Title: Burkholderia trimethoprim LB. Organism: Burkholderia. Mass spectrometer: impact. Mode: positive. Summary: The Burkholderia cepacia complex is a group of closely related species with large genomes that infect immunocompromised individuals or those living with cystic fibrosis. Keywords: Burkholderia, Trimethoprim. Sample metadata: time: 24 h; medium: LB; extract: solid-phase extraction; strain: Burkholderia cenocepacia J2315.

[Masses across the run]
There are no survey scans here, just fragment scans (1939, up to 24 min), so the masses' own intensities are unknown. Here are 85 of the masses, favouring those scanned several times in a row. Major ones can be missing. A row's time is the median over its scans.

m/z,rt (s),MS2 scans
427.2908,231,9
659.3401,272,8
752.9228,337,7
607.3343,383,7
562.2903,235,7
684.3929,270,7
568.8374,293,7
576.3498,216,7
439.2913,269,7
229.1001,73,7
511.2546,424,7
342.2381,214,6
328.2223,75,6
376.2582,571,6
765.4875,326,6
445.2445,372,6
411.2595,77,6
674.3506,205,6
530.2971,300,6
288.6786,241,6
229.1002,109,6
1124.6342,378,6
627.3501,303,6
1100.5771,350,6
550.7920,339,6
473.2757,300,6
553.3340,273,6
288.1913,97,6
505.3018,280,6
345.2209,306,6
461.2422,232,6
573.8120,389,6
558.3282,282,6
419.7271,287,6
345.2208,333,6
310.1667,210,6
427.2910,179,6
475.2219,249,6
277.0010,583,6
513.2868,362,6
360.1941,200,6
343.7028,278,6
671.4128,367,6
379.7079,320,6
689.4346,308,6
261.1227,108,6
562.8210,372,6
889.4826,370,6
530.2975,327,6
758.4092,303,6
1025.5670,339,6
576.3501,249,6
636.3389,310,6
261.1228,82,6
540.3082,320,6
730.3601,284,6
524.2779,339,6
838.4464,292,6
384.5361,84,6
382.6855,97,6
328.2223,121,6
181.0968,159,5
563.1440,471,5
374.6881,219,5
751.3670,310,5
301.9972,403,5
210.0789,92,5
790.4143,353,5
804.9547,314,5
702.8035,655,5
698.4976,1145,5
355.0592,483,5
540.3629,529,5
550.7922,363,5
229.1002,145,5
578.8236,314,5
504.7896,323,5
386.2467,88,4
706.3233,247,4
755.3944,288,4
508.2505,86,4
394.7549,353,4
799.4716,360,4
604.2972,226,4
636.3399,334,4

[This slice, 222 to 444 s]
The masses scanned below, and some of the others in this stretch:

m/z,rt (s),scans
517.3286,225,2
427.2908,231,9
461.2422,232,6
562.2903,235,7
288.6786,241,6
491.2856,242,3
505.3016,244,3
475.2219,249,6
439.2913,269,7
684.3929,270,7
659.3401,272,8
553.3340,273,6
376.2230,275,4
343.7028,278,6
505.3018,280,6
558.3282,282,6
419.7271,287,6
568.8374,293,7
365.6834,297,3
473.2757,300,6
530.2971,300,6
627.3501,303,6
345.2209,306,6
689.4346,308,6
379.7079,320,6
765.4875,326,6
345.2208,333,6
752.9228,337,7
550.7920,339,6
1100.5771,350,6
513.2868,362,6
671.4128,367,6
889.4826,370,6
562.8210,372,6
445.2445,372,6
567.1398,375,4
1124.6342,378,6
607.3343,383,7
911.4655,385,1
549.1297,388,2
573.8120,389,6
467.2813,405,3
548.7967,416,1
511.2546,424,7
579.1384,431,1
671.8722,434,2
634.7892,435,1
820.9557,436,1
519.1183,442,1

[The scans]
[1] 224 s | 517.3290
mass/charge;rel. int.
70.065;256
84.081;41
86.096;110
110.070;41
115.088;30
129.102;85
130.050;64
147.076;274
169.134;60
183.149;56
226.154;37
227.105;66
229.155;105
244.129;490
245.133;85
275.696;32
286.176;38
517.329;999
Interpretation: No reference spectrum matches. Candidate ion formulas, none certain: C26H49N2O6S+ 0.38. Small ions: 169.134 C9H17N2O+, 130.050 C5H8NO3+, 110.070 C5H8N3+, 86.096 C5H12N+, 84.081 C5H10N+, 70.065 C4H8N+. Possible markers: 86.096 (leucine or isoleucine immonium), 70.065 (proline immonium).

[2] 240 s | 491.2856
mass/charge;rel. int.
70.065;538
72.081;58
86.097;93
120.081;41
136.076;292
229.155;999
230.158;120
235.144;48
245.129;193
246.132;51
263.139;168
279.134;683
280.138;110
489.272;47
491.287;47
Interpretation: Ion C25H39N4O6+, likely [M+H]+ of C25H38N4O6; structure open. This scan alone may not settle the call. Confidence 0.92.
Ranked candidates for C25H38N4O6 [M+H]+:
- tyrosyl-l-valyl-l-prolyl-l-leucine, CC(C)CC(NC(=O)C1CCCN1C(=O)C(NC(=O)C(N)Cc1ccc(O)cc1)C(C)C)C(=O)O 0.13
- CCC(C)C(NC(=O)C1CCCN1C(=O)C(NC(=O)C(N)Cc1ccc(O)cc1)C(C)C)C(=O)O (in silico) 0.04
- none of these 0.83
Fragment ions:
- m/z 491.287 C25H39N4O6+ (precursor)
- m/z 279.134 C14H19N2O4+
- m/z 263.139 C14H19N2O3+
- m/z 245.129 C14H17N2O2+
- m/z 235.144 C13H19N2O2+
- m/z 136.076 C8H10NO+
- m/z 120.081 C8H10N+
- m/z 86.097 C5H12N+
- m/z 72.081 C4H10N+
- m/z 70.065 C4H8N+

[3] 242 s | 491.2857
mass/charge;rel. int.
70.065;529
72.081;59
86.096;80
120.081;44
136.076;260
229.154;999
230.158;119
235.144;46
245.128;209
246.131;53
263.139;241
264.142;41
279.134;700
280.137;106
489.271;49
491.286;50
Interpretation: Ion C25H39N4O6+, likely [M+H]+ of C25H38N4O6; structure open. Confidence 0.90.
Fragment ions:
- m/z 491.286 C25H39N4O6+ (precursor)
- m/z 279.134 C14H19N2O4+
- m/z 263.139 C14H19N2O3+
- m/z 245.128 C14H17N2O2+
- m/z 235.144 C13H19N2O2+
- m/z 136.076 C8H10NO+
- m/z 120.081 C8H10N+
- m/z 86.096 C5H12N+
- m/z 72.081 C4H10N+
- m/z 70.065 C4H8N+

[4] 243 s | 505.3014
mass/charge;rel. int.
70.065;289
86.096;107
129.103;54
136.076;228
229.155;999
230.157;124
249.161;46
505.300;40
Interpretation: Tentatively CCC(C)C(NC(=O)C1CCCN1C(=O)C(NC(=O)C(N)Cc1ccc(O)cc1)C(C)CC)C(=O)O or a related isomer (C26H40N4O6, [M+H]+). Confidence 0.53.
Fragment ions:
- m/z 505.300 C26H41N4O6+ (precursor)
- m/z 249.161 C14H21N2O2+
- m/z 136.076 C8H10NO+
- m/z 129.103 C6H13N2O+
- m/z 86.096 C5H12N+
- m/z 70.065 C4H8N+

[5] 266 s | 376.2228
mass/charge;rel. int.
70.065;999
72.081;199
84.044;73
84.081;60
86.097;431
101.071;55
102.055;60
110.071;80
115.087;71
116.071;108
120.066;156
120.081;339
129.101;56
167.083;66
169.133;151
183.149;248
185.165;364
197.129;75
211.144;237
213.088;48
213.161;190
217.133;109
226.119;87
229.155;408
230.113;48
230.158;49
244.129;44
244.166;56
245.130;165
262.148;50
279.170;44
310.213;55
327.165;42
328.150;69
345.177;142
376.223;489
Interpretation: Tentative composition C20H30N3O4+. Confidence 0.73.
Fragment ions:
- m/z 376.223 C20H30N3O4+ (precursor)
- m/z 310.213 C16H28N3O3+ (C4H2O lost)
- m/z 279.170 C15H23N2O3+ (C5H7NO lost)
- m/z 245.130 C19H17+
- m/z 244.129 C10H18N3O4+
- m/z 230.113 C9H16N3O4+
- m/z 226.119 C10H16N3O3+
- m/z 217.133 C13H17N2O+
- m/z 213.161 C11H21N2O2+
- m/z 211.144 C11H19N2O2+
- m/z 197.129 C10H17N2O2+
- m/z 185.165 C10H21N2O+
- m/z 169.133 C9H17N2O+
- m/z 129.101 C6H13N2O+
- m/z 120.081 C8H10N+
- m/z 120.066 C4H10NO3+
- m/z 116.071 C5H10NO2+
- m/z 115.087 C5H11N2O+
- m/z 110.071 C5H8N3+
- m/z 102.055 C4H8NO2+
- m/z 101.071 C4H9N2O+
- m/z 86.097 C5H12N+
- m/z 84.081 C5H10N+
- m/z 84.044 C4H6NO+
- m/z 72.081 C4H10N+
- m/z 70.065 C4H8N+

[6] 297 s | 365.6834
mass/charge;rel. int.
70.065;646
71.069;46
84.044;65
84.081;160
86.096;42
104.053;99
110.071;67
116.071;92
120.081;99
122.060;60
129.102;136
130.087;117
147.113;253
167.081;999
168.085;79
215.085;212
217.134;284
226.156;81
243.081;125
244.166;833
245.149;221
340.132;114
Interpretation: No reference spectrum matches. No confident formula. Small ions: 130.087 C6H12NO2+, 120.081 C8H10N+, 116.071 C5H10NO2+, 84.081 C5H10N+, 84.044 C4H6NO+, 70.065 C4H8N+. Possible markers: 84.081 (lysine or pipecolate immonium), 70.065 (proline immonium).

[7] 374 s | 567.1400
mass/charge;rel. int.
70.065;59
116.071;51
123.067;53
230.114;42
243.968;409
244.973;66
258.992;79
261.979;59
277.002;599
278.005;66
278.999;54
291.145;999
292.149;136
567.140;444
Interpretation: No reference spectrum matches. No confident formula. Small ions: 116.071 C5H10NO2+, 70.065 C4H8N+.

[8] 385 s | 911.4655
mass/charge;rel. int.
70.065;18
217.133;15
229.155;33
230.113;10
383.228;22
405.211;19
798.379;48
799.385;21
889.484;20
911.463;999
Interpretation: Tentative composition C46H64N8NaO10+. This ion alone may not settle the call. Confidence 0.70.
Fragment ions:
- m/z 911.463 C46H64N8NaO10+ (precursor)
- m/z 217.133 C13H17N2O+
- m/z 70.065 C4H8N+

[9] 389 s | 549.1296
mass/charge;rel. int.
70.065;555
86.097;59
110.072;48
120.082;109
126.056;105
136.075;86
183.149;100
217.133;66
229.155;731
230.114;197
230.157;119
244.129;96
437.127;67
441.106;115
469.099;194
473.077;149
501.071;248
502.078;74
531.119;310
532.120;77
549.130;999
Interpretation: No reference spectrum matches. No confident formula. Neutral losses: H2O to 531.119. Small ions: 126.056 C6H8NO2+, 86.097 C5H12N+, 70.065 C4H8N+. Possible markers: 70.065 (proline immonium).

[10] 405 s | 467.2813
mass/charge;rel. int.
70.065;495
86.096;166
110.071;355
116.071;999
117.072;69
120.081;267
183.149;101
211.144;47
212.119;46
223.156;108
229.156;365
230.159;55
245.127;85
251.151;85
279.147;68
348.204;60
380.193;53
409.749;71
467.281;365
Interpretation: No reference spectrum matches. No confident formula. Small ions: 120.081 C8H10N+, 116.071 C5H10NO2+, 86.096 C5H12N+, 70.065 C4H8N+. Possible markers: 120.081 (phenylalanine immonium), 86.096 (leucine or isoleucine immonium), 70.065 (proline immonium).

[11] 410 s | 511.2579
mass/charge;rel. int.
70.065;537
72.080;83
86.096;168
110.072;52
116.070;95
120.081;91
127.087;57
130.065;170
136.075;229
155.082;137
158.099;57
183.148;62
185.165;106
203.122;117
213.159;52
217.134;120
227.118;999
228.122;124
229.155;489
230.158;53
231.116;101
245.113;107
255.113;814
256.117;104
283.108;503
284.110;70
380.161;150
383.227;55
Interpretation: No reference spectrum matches. No confident formula. Small ions: 130.065 C9H8N+, 120.081 C8H10N+, 116.070 C5H10NO2+, 86.096 C5H12N+, 72.080 C4H10N+, 70.065 C4H8N+. Possible markers: 130.065 (indole methylene), 86.096 (leucine or isoleucine immonium), 70.065 (proline immonium).

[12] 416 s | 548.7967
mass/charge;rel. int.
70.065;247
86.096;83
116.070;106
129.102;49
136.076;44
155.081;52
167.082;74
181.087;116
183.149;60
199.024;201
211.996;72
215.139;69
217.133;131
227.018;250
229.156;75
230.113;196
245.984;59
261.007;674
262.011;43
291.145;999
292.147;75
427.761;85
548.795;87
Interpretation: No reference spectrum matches. No confident formula. Small ions: 116.070 C5H10NO2+, 86.096 C5H12N+, 70.065 C4H8N+. Possible markers: 70.065 (proline immonium).

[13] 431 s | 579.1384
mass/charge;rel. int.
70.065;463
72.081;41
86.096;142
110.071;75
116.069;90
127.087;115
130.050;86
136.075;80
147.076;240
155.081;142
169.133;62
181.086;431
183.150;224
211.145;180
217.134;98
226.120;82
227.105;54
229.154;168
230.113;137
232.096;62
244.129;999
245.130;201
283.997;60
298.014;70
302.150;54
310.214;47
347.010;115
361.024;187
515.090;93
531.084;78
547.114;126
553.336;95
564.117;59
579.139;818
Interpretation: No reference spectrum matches. No confident formula. Neutral losses: CH4O to 547.114. Small ions: 147.076 C5H11N2O3+, 130.050 C5H8NO3+, 127.087 C6H11N2O+, 116.069 C5H10NO2+, 86.096 C5H12N+, 70.065 C4H8N+. Possible markers: 70.065 (proline immonium).

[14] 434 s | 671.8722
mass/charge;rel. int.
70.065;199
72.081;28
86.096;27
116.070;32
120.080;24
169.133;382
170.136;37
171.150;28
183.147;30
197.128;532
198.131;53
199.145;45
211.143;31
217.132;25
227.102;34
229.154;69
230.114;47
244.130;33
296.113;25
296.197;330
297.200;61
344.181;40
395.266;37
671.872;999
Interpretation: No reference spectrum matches. No confident formula. Small ions: 171.150 C9H19N2O+, 116.070 C5H10NO2+, 86.096 C5H12N+, 72.081 C4H10N+, 70.065 C4H8N+. Possible markers: 70.065 (proline immonium).

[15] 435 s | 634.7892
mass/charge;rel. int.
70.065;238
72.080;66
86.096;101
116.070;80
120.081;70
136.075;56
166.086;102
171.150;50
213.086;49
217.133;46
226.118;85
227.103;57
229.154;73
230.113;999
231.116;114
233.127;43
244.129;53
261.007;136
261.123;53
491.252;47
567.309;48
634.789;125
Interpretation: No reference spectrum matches. No confident formula. Small ions: 120.081 C8H10N+, 116.070 C5H10NO2+, 86.096 C5H12N+, 72.080 C4H10N+, 70.065 C4H8N+. Possible markers: 70.065 (proline immonium).

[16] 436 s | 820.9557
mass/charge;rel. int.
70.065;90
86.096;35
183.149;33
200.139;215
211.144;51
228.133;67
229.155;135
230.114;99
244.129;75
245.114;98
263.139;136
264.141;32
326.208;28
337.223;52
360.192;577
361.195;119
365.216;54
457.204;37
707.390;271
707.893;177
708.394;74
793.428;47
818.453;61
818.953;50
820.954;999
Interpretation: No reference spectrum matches. No confident formula. Small ions: 86.096 C5H12N+, 70.065 C4H8N+. Possible markers: 70.065 (proline immonium).

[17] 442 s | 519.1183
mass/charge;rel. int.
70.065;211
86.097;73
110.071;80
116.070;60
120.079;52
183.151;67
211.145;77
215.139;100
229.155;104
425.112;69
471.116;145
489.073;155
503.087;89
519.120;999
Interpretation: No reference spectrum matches. Candidate ion formulas, none certain: C25H24N2NaO7S+ 0.15. Neutral losses: CH4S to 471.116. Small ions: 116.070 C5H10NO2+, 110.071 C5H8N3+, 86.097 C5H12N+, 70.065 C4H8N+. Possible markers: 110.071 (histidine immonium), 86.097 (leucine or isoleucine immonium), 70.065 (proline immonium).

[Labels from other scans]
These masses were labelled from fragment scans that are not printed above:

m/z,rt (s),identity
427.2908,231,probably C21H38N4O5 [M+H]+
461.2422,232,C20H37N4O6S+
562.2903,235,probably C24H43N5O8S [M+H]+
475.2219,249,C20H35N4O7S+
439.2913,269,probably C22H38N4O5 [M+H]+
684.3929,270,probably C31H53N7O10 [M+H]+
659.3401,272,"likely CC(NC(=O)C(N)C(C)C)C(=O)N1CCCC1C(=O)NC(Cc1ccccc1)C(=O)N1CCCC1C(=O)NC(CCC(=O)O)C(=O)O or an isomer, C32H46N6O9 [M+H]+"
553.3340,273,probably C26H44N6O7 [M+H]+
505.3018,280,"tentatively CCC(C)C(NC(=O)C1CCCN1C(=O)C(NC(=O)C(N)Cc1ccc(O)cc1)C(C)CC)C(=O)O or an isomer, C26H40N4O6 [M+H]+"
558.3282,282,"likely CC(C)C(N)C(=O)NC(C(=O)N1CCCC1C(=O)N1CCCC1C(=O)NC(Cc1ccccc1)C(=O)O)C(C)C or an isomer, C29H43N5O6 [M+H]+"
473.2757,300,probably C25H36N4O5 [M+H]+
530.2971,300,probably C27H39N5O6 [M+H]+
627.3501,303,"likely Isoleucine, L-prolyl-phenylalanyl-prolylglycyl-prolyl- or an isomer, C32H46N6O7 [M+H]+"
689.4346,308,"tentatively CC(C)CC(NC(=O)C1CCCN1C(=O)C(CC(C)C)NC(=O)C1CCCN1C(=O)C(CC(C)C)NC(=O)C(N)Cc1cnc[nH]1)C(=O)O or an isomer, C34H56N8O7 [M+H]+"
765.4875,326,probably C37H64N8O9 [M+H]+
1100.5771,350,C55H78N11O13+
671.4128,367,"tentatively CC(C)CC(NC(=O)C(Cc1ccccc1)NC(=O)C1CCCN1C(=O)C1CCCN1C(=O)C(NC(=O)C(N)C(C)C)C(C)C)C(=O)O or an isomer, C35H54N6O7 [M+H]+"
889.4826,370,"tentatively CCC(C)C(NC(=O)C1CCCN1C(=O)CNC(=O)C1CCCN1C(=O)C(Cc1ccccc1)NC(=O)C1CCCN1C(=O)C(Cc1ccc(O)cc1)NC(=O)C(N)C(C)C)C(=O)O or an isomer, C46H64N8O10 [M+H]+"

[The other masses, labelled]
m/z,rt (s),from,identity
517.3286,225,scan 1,unknown
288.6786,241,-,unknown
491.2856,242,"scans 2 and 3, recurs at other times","probably C25H38N4O6 [M+H]+ (perhaps background, or a peak's tail)"
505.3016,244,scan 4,"tentatively CCC(C)C(NC(=O)C1CCCN1C(=O)C(NC(=O)C(N)Cc1ccc(O)cc1)C(C)CC)C(=O)O or an isomer, C26H40N4O6 [M+H]+"
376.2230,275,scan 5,tentatively C20H30N3O4+
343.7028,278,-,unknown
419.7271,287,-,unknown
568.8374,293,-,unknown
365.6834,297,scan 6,unknown
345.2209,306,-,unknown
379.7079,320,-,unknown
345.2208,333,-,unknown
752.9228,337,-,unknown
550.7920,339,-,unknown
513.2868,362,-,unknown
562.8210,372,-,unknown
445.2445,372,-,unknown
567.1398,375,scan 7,unknown
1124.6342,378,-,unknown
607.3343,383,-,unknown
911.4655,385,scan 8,tentatively C46H64N8NaO10+
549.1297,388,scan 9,unknown
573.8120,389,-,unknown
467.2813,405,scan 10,unknown
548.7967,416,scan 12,unknown
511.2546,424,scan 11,unknown
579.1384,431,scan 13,unknown
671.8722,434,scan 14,unknown
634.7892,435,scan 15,unknown
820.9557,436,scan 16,unknown
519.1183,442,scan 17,unknown